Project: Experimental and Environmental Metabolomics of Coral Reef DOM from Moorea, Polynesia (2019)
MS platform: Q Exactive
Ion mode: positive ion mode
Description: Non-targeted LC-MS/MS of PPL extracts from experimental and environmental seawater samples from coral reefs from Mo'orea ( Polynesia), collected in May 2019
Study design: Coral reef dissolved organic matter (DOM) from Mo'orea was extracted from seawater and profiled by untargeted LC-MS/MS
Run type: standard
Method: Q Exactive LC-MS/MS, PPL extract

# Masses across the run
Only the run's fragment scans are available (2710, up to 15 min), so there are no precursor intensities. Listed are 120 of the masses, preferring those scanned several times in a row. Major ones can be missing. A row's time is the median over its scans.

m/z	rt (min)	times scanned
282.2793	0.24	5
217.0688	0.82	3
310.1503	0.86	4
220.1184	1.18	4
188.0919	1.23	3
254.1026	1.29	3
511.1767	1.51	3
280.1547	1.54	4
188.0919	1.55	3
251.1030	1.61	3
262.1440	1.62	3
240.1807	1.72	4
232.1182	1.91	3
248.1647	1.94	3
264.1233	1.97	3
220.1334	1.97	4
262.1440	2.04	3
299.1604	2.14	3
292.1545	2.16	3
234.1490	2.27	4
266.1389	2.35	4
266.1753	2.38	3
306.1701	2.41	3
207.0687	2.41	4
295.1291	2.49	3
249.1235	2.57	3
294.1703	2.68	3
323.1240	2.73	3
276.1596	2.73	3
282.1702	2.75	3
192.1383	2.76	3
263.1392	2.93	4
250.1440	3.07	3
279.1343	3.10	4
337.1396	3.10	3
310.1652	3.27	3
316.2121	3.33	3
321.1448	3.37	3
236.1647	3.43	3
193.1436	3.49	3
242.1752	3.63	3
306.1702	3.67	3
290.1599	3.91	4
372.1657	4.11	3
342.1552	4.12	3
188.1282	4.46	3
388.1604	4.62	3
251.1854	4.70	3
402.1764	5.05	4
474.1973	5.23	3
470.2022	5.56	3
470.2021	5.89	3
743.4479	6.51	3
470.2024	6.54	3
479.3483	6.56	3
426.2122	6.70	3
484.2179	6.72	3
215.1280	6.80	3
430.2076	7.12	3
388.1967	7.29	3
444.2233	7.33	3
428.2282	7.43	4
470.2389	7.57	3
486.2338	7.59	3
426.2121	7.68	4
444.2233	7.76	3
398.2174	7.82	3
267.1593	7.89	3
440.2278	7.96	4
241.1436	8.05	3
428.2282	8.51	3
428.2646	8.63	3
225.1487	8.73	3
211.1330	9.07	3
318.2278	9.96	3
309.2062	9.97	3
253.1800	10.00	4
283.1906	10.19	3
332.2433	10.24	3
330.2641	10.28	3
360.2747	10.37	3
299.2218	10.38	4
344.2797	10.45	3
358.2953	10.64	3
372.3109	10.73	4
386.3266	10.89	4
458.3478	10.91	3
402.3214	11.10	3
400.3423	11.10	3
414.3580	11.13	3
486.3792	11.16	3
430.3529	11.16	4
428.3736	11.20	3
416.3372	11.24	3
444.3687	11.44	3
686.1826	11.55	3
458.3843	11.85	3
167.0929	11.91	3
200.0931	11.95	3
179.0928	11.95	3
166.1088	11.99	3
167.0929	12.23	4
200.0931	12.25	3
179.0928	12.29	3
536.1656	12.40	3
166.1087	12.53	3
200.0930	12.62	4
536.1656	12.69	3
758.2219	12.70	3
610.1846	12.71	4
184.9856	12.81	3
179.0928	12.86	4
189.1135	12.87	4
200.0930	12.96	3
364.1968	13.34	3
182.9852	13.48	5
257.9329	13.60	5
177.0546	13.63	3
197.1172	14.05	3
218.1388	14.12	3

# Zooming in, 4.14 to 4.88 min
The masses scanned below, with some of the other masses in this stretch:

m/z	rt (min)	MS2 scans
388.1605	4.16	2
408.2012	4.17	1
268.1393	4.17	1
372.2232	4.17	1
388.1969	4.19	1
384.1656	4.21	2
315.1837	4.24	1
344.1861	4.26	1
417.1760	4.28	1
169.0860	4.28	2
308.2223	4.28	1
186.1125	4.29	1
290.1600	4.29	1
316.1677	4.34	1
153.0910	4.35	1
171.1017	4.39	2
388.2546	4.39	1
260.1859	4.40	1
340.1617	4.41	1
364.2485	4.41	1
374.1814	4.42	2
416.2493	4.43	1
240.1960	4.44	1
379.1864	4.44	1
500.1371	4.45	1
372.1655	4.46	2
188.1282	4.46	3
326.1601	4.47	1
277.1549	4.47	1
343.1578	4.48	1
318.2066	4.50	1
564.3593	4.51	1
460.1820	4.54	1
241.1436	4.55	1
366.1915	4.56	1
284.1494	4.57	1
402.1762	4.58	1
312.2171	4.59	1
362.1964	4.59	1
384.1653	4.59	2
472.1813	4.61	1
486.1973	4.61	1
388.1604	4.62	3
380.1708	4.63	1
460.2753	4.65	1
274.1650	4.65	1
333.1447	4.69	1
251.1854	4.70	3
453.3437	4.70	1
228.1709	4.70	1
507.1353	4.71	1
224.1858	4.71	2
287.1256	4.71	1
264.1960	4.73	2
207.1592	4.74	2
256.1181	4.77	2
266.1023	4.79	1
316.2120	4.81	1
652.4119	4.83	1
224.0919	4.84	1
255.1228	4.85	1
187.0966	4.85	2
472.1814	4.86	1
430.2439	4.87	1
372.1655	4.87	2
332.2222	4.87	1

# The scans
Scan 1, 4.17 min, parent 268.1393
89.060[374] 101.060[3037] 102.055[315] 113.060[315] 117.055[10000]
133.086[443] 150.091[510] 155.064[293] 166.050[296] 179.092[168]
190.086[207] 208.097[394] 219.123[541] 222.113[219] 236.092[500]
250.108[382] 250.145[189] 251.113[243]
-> Peaks explained: 150.091 C9H12NO+, 133.086 C6H13O3+, 117.055 C5H9O3+, 101.060 C5H9O2+. Likely formula C10H18O7 ([M+NH4]+, ion C10H22NO7+). (p = 0.92)

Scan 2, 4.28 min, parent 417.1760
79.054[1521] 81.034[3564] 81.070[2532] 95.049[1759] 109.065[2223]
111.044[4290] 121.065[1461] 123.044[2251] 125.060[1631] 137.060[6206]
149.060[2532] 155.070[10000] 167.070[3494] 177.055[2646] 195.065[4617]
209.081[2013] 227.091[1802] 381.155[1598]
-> Assigned product ions: 195.065 C10H11O4+, 155.070 C8H11O3+, 137.060 C8H9O2+. Likely formula C19H28O10 ([M+H]+, ion C19H29O10+). (p = 0.92)

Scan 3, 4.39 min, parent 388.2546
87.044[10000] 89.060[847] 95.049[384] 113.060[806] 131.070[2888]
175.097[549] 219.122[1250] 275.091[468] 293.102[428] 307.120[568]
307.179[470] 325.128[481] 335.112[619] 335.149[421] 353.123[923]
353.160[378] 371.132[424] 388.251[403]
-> Assigned product ions: 131.070 C6H11O3+, 89.060 C4H9O2+, 87.044 C4H7O2+. [M+NH4]+ of C16H34O9; best candidate, uncertain: Octaethylene glycol, OCCOCCOCCOCCOCCOCCOCCOCCO. (p = 0.56).
Chance of each structure for C16H34O9 [M+NH4]+: Octaethylene glycol, OCCOCCOCCOCCOCCOCCOCCOCCO 0.56; something else 0.44

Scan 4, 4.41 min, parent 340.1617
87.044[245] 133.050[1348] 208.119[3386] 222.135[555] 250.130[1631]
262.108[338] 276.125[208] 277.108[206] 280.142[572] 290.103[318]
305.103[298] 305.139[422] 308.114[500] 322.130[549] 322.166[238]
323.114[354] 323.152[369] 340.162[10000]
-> Tentative composition C13H26NO9+. A better scan would help confirm this.

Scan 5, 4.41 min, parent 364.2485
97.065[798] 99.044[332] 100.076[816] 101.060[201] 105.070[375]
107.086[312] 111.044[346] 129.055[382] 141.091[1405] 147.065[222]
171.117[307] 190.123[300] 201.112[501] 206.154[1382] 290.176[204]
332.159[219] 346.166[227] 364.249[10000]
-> Fragments: 206.154 C13H20NO+, 141.091 C8H13O2+, 100.076 C5H10NO+. Likely formula C21H33NO4 ([M+H]+, ion C21H34NO4+). (p = 0.74)

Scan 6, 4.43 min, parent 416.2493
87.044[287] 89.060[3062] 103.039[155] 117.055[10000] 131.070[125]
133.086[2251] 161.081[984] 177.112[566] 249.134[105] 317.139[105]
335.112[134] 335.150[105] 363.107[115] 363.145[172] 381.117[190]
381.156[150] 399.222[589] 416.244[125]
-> Fragments: 117.055 C5H9O3+, 89.060 C4H9O2+. Tentatively COC(=O)COCCOCCOCCOCCOCCOCCOCCO or a related isomer (C17H34O10, [M+NH4]+). (p = 0.52). Class: Carboxylic acids and derivatives.
Chance of each structure for C17H34O10 [M+NH4]+: COC(=O)COCCOCCOCCOCCOCCOCCOCCO 0.38; something else 0.62

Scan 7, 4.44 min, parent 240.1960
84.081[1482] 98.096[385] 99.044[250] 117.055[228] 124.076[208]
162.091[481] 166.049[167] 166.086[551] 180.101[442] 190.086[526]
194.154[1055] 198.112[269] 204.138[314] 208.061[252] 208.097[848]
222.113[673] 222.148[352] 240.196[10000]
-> Tentative composition C14H26NO2+. This spectrum alone may not be enough to confirm it.

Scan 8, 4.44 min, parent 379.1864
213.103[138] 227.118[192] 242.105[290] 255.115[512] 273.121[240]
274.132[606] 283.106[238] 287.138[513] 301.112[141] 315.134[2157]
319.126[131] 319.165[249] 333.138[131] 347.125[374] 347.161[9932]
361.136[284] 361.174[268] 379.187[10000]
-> Assigned product ions: 347.161 C18H23N2O5+, 315.134 C17H19N2O4+. Likely formula C19H26N2O6 ([M+H]+, ion C19H27N2O6+). (p = 0.88)

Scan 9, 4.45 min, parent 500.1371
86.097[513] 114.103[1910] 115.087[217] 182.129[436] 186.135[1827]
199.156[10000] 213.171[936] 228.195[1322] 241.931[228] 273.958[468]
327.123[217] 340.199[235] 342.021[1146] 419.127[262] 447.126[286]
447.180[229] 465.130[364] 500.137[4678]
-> Fragments with one fitting formula: 114.103 C5H12N3+, 86.097 C5H12N+.

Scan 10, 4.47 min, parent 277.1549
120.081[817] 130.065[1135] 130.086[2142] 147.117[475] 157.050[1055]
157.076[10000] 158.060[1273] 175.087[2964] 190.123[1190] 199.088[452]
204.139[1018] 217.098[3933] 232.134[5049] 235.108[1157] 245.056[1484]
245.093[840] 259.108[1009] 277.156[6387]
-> Assigned ions: 232.134 C14H18NO2+, 217.098 C12H13N2O2+, 175.087 C10H11N2O+, 157.076 C10H9N2+. Tentative composition C15H21N2O3+. (p = 0.62)

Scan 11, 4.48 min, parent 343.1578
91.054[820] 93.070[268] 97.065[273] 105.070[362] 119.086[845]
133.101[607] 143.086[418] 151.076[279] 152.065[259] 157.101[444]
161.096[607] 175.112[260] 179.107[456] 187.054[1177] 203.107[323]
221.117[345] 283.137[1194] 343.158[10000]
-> Tentative composition C16H24NO7+. What was isolated is the M+1 isotope of that ion. (p = 0.56)

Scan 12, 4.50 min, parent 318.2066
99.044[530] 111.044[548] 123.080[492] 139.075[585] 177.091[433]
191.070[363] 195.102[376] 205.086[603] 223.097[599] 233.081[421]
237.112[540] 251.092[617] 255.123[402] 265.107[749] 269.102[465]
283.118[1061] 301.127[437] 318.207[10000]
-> Assigned ions: 205.086 C12H13O3+, 139.075 C8H11O2+, 111.044 C6H7O2+, 99.044 C5H7O2+. Tentative composition C19H28NO3+. (p = 0.54)

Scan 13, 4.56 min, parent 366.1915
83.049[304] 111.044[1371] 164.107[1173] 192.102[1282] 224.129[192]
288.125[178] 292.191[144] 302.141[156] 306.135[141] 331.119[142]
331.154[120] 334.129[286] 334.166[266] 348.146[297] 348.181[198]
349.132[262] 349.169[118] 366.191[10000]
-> Fragments: 348.181 C19H26NO5+, 334.166 C18H24NO5+, 192.102 C11H14NO2+, 164.107 C10H14NO+, 111.044 C6H7O2+, 83.049 C5H7O+. Likely formula C19H27NO6 ([M+H]+, ion C19H28NO6+). (p = 0.85)

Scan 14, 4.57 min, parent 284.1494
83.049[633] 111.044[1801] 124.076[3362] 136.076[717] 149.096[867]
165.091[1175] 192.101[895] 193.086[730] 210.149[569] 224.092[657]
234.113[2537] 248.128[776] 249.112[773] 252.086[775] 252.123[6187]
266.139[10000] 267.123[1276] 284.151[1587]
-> Fragments: 267.123 C14H19O5+, 266.139 C14H20NO4+, 252.123 C13H18NO4+, 234.113 C13H16NO3+, 124.076 C7H10NO+, 111.044 C6H7O2+. Composition C14H22NO5+; not identified further. (p = 0.99)

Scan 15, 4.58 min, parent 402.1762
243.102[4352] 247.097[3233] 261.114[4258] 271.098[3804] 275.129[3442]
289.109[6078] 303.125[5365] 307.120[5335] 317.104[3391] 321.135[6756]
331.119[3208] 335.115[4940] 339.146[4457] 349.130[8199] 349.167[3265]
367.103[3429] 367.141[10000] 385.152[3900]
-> Composition C18H28NO9+; not identified further. A better scan would help confirm this.

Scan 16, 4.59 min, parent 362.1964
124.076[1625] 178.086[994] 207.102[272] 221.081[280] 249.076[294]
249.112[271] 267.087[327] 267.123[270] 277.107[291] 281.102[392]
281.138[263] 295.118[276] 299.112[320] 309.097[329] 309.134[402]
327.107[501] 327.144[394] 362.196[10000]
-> Assigned ions: 178.086 C10H12NO2+, 124.076 C7H10NO+. Tentative composition C20H28NO5+. (p = 0.65)

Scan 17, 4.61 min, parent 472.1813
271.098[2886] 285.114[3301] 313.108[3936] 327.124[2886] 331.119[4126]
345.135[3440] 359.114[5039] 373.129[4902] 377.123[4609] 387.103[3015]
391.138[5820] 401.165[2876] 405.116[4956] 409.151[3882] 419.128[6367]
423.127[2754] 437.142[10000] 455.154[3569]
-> Fragment formulas: 455.154 C21H27O11+, 409.151 C20H25O9+, 377.123 C19H21O8+, 373.129 C20H21O7+, 359.114 C19H19O7+, 313.108 C18H17O5+. Likely formula C21H26O11 ([M+NH4]+, ion C21H30NO11+).

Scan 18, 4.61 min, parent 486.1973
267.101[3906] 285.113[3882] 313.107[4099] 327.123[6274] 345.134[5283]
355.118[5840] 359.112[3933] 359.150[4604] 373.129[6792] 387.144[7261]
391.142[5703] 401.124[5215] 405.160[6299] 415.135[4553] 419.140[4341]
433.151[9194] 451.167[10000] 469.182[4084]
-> Fragment formulas: 401.124 C21H21O8+, 387.144 C21H23O7+, 373.129 C20H21O7+, 355.118 C20H19O6+, 345.134 C19H21O6+, 327.123 C19H19O5+. Likely formula C22H28O11 ([M+NH4]+, ion C22H32NO11+).

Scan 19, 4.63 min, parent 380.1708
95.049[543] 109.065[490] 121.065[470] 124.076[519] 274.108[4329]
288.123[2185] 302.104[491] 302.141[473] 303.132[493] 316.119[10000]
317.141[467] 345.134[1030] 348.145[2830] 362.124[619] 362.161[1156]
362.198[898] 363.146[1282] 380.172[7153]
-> Composition C19H26NO7+; not identified further. (p = 0.99)

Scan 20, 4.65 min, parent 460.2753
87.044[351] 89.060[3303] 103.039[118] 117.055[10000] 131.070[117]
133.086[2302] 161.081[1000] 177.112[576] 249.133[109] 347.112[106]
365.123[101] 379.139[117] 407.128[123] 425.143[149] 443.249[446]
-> Peaks explained: 161.081 C7H13O4+, 133.086 C6H13O3+, 117.055 C5H9O3+, 89.060 C4H9O2+. [M+NH4]+ of C19H38O11, probably COC(=O)COCCOCCOCCOCCOCCOCCOCCOCCO. (p = 0.74). Class: Carboxylic acids and derivatives.
Chance of each structure for C19H38O11 [M+NH4]+: COC(=O)COCCOCCOCCOCCOCCOCCOCCOCCO 0.74; O=C(O)CCOCCOCCOCCOCCOCCOCCOCCOCCO 0.05; something else 0.21

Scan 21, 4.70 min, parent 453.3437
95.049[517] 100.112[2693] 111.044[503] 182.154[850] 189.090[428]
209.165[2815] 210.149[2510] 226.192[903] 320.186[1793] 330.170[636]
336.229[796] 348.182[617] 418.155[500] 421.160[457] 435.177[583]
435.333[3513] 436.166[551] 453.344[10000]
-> Composition C24H45N4O4+; not identified further. A better scan would help confirm this. (p = 0.96)

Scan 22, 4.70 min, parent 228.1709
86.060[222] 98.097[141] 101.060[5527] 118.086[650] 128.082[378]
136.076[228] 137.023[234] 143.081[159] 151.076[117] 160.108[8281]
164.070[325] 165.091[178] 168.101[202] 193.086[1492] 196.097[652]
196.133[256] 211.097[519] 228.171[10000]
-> Assigned product ions: 160.108 C6H14N3O2+, 128.082 C5H10N3O+, 118.086 C5H12NO2+, 101.060 C5H9O2+. Likely formula C11H21N3O2 ([M+H]+, ion C11H22N3O2+). (p = 0.88). Class: Fatty Acyls.
Chance of each structure for C11H21N3O2 [M+H]+: COC(=O)CCCN(CC=C(C)C)C(=N)N (in silico) 0.14; something else 0.86

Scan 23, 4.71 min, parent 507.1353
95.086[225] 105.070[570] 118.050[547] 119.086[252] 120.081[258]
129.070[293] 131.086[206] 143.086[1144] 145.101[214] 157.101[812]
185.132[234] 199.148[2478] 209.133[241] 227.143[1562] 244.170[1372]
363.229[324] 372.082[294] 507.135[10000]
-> Tentative formulas, best first: C17H29N2NaO12P+, score 0.09. Fragments with one fitting formula: 157.101 C12H13+, 143.086 C11H11+, 129.070 C10H9+, 118.050 C4H8NO3+, 105.070 C8H9+.

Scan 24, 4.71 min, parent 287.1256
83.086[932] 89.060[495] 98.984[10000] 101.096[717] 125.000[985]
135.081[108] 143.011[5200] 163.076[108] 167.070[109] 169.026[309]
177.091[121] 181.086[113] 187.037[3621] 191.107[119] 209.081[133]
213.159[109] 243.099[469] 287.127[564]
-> Fragment formulas: 143.011 C2H8O5P+, 98.984 H4O4P+. Likely formula C10H23O7P ([M+H]+, ion C10H24O7P+). (p = 0.88). Class: Organic phosphoric acids and derivatives.
Chance of each structure for C10H23O7P [M+H]+: O=P(OCCO)(OCCO)OCCCCCCO (in silico) 0.06; CCCCOCCOP(=O)(OCCO)OCCO (in silico) 0.05; something else 0.89

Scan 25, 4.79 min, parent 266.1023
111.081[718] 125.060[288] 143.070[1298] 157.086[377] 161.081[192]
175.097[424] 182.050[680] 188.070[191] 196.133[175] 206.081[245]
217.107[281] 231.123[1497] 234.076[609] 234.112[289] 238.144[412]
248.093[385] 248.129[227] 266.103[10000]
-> Tentative composition C13H16NO5+. This spectrum alone may not be enough to confirm it.

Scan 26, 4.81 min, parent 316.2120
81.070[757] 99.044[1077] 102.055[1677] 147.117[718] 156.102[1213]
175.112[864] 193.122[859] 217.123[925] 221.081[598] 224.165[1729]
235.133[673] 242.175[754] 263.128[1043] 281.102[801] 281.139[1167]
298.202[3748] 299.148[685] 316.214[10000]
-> Tentative formulas, best first: C16H30NO5+, score 0.89. The first would be C16H29NO5 as [M+H]+. If C16H30NO5+: fragments: 298.202 C16H28NO4+, 224.165 C13H22NO2+, 102.055 C4H8NO2+. Precursor loses H2O to 298.202.

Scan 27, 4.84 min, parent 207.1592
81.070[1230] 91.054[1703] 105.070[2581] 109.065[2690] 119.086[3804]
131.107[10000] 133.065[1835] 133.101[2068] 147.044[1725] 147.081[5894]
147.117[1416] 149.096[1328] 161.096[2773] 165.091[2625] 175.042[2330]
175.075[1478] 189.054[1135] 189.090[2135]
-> Peaks explained: 131.107 C7H15O2+, 119.086 C9H11+, 109.065 C7H9O+, 105.070 C8H9+, 91.054 C7H7+, 81.070 C6H9+. Likely formula C10H22O4 ([M+H]+, ion C10H23O4+).

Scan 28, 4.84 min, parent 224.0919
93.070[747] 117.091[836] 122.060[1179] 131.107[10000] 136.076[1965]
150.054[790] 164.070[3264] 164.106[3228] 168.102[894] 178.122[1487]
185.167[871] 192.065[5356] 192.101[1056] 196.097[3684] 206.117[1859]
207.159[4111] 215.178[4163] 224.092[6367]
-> Tentative composition C11H14NO4+. This spectrum alone may not be enough to confirm it.

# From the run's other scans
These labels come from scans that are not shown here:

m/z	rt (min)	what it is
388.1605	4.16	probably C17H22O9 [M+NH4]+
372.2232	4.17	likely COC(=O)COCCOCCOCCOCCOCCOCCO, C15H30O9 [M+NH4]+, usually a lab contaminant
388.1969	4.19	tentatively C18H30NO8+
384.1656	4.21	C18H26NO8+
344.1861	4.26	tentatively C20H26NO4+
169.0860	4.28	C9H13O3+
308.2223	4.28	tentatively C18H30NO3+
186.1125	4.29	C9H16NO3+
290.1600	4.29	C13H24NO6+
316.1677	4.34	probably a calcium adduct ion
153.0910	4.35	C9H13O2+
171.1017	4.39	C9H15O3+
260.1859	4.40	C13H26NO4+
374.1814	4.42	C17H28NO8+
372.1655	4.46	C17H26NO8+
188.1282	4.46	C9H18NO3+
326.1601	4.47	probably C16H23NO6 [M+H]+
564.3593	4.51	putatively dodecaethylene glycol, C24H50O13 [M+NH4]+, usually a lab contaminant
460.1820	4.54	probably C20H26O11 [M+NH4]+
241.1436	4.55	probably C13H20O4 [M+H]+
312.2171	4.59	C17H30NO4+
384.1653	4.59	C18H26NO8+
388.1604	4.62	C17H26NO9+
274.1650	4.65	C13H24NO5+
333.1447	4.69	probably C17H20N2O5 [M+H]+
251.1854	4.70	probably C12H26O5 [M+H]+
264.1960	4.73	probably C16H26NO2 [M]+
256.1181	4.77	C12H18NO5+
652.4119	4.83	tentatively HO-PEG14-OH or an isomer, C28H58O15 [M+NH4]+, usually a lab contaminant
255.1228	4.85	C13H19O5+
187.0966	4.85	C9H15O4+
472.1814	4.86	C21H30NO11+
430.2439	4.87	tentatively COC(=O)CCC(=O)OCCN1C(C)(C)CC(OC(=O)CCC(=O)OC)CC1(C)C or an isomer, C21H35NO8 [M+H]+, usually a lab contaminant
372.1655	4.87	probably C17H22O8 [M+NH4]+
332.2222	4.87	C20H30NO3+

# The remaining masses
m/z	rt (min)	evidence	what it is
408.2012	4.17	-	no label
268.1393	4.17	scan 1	probably C10H18O7 [M+NH4]+
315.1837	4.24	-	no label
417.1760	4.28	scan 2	probably C19H28O10 [M+H]+
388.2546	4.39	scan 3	tentatively Octaethylene glycol, C16H34O9 [M+NH4]+, usually a lab contaminant
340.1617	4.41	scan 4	tentatively C13H26NO9+
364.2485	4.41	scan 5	probably C21H33NO4 [M+H]+
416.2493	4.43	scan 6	tentatively COC(=O)COCCOCCOCCOCCOCCOCCOCCO or an isomer, C17H34O10 [M+NH4]+, usually a lab contaminant
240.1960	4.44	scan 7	tentatively C14H26NO2+
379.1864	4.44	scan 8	probably C19H26N2O6 [M+H]+
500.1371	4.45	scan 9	no label
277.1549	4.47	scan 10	tentatively C15H21N2O3+
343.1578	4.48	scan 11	perhaps an isotope peak of C16H24NO7+
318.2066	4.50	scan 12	tentatively C19H28NO3+
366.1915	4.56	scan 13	probably C19H27NO6 [M+H]+
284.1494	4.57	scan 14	C14H22NO5+
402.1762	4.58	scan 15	probably C18H28NO9+
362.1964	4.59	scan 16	tentatively C20H28NO5+
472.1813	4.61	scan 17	probably C21H26O11 [M+NH4]+
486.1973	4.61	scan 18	probably C22H28O11 [M+NH4]+
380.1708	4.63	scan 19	C19H26NO7+
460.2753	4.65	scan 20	likely COC(=O)COCCOCCOCCOCCOCCOCCOCCOCCO, C19H38O11 [M+NH4]+, usually a lab contaminant
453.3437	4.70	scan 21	probably C24H45N4O4+
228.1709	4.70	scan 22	probably C11H21N3O2 [M+H]+
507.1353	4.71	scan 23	no label
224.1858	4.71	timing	probably [M+NH4]+ of the molecule that gives 207.1592 (C10H22O4)
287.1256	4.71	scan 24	probably C10H23O7P [M+H]+
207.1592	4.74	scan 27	probably C10H22O4 [M+H]+
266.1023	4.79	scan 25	tentatively C13H16NO5+
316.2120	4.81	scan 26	no label
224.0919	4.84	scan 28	tentatively C11H14NO4+

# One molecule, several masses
- At 4.74 min, 2 masses probably come from one molecule, C10H22O4: 207.1592 [M+H]+ and 224.1858 [M+NH4]+.